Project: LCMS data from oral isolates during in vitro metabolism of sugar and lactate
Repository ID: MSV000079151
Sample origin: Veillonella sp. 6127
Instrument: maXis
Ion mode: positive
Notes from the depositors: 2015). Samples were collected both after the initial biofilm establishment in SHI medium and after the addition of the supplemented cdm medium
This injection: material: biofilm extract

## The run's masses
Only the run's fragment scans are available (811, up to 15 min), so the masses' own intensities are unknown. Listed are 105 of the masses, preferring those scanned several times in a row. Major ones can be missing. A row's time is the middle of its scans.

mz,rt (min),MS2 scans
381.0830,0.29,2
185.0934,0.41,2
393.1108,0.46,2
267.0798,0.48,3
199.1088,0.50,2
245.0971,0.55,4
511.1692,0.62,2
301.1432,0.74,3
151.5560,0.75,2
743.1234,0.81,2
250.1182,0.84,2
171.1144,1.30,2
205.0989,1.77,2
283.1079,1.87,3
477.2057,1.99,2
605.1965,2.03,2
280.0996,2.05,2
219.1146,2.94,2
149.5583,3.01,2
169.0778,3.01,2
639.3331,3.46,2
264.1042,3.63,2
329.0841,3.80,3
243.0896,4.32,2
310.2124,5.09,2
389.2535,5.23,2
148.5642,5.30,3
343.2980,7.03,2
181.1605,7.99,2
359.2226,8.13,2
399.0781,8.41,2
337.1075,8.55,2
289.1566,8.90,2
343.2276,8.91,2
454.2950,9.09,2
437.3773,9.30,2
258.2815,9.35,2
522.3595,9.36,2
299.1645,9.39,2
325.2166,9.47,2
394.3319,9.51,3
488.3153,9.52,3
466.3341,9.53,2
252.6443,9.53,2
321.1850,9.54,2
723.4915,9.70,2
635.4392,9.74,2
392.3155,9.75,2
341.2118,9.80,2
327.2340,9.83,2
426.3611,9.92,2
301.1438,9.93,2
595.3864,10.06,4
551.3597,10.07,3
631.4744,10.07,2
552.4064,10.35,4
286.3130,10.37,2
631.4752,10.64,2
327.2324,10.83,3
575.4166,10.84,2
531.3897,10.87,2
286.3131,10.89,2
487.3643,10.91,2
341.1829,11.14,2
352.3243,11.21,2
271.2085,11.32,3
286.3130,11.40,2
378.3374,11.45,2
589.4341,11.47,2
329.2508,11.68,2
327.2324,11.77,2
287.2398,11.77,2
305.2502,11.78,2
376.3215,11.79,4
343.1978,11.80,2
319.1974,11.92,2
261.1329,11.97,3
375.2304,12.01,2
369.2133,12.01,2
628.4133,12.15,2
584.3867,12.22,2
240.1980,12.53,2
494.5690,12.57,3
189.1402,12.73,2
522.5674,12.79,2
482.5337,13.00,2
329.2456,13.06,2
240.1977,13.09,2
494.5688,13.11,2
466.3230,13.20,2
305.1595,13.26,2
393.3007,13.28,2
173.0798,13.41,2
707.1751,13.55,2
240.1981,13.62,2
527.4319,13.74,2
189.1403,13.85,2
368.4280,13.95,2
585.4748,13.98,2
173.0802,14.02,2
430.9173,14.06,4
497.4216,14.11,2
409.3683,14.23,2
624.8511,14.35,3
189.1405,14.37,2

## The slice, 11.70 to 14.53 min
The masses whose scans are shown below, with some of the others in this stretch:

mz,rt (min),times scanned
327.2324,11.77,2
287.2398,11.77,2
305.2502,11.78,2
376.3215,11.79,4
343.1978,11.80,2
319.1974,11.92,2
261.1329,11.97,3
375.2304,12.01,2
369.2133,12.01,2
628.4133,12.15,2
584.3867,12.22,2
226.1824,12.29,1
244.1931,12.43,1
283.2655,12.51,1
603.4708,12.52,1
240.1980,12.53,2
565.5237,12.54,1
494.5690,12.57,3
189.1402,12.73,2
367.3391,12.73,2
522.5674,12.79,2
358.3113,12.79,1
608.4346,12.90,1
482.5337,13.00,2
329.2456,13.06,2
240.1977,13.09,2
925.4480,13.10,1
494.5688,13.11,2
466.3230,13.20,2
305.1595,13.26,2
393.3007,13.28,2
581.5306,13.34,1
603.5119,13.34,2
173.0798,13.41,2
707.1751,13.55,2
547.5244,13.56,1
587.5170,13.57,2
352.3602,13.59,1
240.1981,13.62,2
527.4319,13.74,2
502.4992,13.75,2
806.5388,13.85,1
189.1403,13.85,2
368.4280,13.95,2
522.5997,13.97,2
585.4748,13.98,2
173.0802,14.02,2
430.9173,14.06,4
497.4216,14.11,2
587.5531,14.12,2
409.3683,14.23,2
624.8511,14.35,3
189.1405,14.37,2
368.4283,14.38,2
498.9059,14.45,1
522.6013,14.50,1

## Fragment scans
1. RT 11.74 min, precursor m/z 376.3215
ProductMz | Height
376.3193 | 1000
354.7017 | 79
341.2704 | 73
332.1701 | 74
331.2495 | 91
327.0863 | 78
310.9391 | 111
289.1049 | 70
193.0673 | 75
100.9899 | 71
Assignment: Tentative composition C24H42NO2+. This scan alone may not settle the call.

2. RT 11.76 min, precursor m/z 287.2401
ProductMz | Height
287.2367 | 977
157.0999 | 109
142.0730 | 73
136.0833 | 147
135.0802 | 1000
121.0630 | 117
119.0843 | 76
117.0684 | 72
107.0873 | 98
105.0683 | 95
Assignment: Tentative composition C20H31O+. Confidence 0.55.
Annotated peaks: m/z 287.2367 C20H31O+ precursor; m/z 157.0999 C12H13+ (loss of C8H18O); m/z 135.0802 C9H11O+ (loss of C11H20); m/z 121.0630 C8H9O+ (loss of C12H22); m/z 119.0843 C9H11+ (loss of C11H20O); m/z 117.0684 C9H9+ (loss of C11H22O); m/z 105.0683 C8H9+ (loss of C12H22O)

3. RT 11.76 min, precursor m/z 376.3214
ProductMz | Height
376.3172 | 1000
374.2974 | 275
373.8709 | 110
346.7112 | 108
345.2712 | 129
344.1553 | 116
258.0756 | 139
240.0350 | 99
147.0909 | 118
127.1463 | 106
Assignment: Tentative composition C24H42NO2+. This scan alone may not settle the call.

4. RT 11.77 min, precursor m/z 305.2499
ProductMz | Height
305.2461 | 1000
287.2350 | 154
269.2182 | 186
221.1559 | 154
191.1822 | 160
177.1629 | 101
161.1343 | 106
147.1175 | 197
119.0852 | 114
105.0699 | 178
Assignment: Composition C20H33O2+; not identified further.

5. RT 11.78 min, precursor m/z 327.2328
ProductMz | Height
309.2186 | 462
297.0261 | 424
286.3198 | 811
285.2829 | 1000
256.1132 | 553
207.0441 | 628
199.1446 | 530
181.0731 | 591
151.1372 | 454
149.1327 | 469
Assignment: Composition C20H32NaO2+; not identified further. Another ion of the same compound would help confirm this.

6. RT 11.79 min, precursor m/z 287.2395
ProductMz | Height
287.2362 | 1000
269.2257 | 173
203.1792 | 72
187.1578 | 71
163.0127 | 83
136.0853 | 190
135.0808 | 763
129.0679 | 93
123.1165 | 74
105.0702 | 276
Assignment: Tentative composition C20H31O+. Confidence 0.83.
Annotated peaks: m/z 287.2362 C20H31O+ precursor; m/z 269.2257 C20H29+ (loss of H2O); m/z 203.1792 C15H23+ (loss of C5H8O); m/z 135.0808 C9H11O+ (loss of C11H20); m/z 129.0679 C10H9+ (loss of C10H22O); m/z 123.1165 C9H15+ (loss of C11H16O); m/z 105.0702 C8H9+ (loss of C12H22O)

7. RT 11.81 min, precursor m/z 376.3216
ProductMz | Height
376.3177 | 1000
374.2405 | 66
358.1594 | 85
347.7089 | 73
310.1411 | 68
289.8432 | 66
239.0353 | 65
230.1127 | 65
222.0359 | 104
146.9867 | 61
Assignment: Tentative composition C24H42NO2+. This scan alone may not settle the call.

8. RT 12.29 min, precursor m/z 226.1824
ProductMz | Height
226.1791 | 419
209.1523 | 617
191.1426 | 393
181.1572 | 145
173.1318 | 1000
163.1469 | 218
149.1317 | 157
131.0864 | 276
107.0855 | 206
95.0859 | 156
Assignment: Composition C13H24NO2+; not identified further. This scan alone may not settle the call. Confidence 0.96.
Annotated peaks: m/z 226.1791 C13H24NO2+ precursor; m/z 209.1523 C13H21O2+ (loss of NH3); m/z 191.1426 C13H19O+ (loss of H2O + NH3); m/z 181.1572 C12H21O+ (loss of CH3NO); m/z 173.1318 C13H17+ (loss of 2 H2O + NH3); m/z 163.1469 C12H19+ (loss of CH5NO2); m/z 149.1317 C11H17+ (loss of C2H7NO2); m/z 131.0864 C10H11+; m/z 107.0855 C8H11+ (loss of C5H13NO2); m/z 95.0859 C7H11+ (loss of C6H13NO2)

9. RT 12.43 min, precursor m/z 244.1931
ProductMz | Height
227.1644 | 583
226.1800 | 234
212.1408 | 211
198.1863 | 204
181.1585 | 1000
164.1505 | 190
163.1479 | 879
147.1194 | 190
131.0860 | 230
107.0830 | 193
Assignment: Composition C13H26NO3+; not identified further. Confidence 0.91.
Annotated peaks: m/z 227.1644 C13H23O3+ (loss of NH3); m/z 226.1800 C13H24NO2+ (loss of H2O); m/z 198.1863 C12H24NO+ (loss of CH2O2); m/z 181.1585 C12H21O+ (loss of CH5NO2); m/z 163.1479 C12H19+; m/z 131.0860 C10H11+

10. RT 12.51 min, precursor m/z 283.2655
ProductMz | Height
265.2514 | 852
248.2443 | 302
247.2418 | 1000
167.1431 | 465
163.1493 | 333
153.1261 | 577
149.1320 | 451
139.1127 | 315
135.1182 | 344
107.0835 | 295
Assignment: Composition C18H35O2+; not identified further. Confidence 1.00. Class: Fatty Acyls.
Annotated peaks: m/z 265.2514 C18H33O+ (loss of H2O); m/z 247.2418 C18H31+ (loss of 2 H2O); m/z 167.1431 C11H19O+ (loss of C7H16O); m/z 153.1261 C10H17O+ (loss of C8H18O); m/z 149.1320 C11H17+; m/z 139.1127 C9H15O+ (loss of C9H20O); m/z 135.1182 C10H15+; m/z 107.0835 C8H11+

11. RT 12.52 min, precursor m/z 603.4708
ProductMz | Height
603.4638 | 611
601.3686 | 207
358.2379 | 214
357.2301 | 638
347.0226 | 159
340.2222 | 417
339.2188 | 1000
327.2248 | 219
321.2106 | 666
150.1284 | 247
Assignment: Small ions: 150.1284 C10H16N+.

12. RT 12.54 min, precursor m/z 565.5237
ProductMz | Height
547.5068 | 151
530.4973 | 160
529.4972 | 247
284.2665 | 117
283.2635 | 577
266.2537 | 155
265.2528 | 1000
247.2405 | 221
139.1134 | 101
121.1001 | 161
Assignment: Composition C36H69O4+; not identified further. Confidence 1.00. Class: Fatty Acyls.
Annotated peaks: m/z 547.5068 C36H67O3+ (loss of H2O); m/z 529.4972 C36H65O2+ (loss of 2 H2O); m/z 283.2635 C18H35O2+; m/z 265.2528 C18H33O+; m/z 247.2405 C18H31+; m/z 121.1001 C9H13+

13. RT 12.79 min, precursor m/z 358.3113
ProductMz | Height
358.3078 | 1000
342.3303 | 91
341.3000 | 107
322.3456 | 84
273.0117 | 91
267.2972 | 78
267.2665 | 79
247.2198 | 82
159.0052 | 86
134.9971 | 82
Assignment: Tentative composition C22H41NNaO+. Another ion of the same compound would help confirm this.

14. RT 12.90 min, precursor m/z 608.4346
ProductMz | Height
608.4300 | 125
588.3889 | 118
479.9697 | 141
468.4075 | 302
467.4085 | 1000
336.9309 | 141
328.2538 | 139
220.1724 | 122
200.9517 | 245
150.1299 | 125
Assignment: phosphatidylethanolamine; PE 26:0; C31H62NO8P; [M+H]+. Sum composition; the individual chains are not resolved.
Annotated peaks: m/z 608.4300 C31H63NO8P+ precursor; m/z 467.4085 C29H55O4+ (loss of C2H8NO4P)

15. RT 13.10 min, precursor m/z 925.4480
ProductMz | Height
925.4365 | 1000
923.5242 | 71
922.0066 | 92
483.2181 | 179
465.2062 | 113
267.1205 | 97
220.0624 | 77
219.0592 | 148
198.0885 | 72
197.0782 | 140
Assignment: Tentative composition C44H70NaO19+. Confidence 0.59.
Candidates for C44H70O19 [M+Na]+, with the chance of each: CC(C)C(=O)OCC1OC(OC2(COC(=O)C(C)C)OC(COC(=O)C(C)C)C(OC(=O)C(C)C)C2OC(=O)C(C)C)C(OC(=O)C(C)C)C(OC(=O)C(C)C)C1OC(=O)C(C)C: 0.15; CC(C)C(=O)OCC1OC(OC2C(COC(=O)C(C)C)OC(OC(=O)C(C)C)C(OC(=O)C(C)C)C2OC(=O)C(C)C)C(OC(=O)C(C)C)C(OC(=O)C(C)C)C1OC(=O)C(C)C: 0.05; other: 0.80

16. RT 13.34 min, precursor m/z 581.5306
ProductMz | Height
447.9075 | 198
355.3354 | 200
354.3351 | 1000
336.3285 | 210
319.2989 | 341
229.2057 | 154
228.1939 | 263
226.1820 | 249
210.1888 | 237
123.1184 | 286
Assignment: Formula candidates: C35H69N2O4+, score 0.08. Small ions: 123.1184 C9H15+.

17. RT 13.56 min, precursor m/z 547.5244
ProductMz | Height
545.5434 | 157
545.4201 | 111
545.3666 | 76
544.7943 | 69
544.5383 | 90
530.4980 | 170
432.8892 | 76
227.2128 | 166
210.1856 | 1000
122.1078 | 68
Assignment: Formula candidates: C35H67N2O2+, score 0.27. Precursor loses NH3 to 530.4980.

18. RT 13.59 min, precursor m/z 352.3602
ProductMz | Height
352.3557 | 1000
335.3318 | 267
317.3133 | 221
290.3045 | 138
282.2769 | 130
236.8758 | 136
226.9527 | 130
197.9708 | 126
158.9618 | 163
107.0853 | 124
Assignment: Precursor loses NH3 to 335.3318.

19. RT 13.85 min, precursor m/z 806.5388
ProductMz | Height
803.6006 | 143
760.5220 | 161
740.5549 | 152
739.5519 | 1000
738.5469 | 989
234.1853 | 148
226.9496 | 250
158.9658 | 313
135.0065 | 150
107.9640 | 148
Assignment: Precursor loses CH2O2 to 760.5220.

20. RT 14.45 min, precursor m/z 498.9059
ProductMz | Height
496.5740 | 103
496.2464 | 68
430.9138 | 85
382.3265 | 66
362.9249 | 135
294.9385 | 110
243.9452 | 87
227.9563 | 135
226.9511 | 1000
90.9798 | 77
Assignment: Reads as inorganic or metal-containing ion. Confidence 0.80.

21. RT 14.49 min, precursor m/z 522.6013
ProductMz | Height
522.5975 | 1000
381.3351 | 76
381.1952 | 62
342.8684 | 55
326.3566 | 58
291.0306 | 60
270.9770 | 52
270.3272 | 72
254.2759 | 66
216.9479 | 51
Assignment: Tentative composition C36H76N+. This scan alone may not settle the call.

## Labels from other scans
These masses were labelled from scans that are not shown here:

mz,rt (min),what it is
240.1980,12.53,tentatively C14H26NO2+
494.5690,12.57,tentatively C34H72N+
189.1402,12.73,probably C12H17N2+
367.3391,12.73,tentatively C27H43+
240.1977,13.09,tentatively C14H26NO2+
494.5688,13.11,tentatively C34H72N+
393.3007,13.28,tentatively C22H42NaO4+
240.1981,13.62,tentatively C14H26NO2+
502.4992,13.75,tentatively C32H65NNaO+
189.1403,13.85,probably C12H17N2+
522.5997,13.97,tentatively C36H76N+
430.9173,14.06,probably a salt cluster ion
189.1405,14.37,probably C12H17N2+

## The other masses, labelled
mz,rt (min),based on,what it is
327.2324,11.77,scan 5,probably C20H32NaO2+
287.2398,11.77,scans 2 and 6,tentatively C20H31O+
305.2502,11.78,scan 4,probably C20H33O2+
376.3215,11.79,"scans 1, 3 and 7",tentatively C24H42NO2+
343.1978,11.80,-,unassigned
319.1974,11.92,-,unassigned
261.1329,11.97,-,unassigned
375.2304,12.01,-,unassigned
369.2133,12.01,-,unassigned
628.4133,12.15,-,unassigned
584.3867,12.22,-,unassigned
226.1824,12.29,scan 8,probably C13H24NO2+
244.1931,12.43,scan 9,C13H26NO3+
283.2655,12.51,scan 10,C18H35O2+
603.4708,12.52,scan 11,unassigned
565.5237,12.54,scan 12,C36H69O4+
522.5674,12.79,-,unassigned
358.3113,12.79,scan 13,tentatively C22H41NNaO+
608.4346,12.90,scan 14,"PE 26:0, C31H62NO8P [M+H]+"
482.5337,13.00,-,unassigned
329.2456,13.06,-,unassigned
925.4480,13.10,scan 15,tentatively C44H70NaO19+
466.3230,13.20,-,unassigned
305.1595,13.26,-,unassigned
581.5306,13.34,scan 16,unassigned
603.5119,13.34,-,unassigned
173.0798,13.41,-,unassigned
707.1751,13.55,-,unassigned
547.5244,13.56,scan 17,unassigned
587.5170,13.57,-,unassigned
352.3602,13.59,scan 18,unassigned
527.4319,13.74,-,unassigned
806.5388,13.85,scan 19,unassigned
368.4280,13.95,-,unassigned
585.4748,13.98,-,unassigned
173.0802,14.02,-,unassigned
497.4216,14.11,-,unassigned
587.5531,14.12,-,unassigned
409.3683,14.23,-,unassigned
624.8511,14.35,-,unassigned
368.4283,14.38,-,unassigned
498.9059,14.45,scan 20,probably an inorganic or metal-containing ion
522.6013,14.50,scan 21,tentatively C36H76N+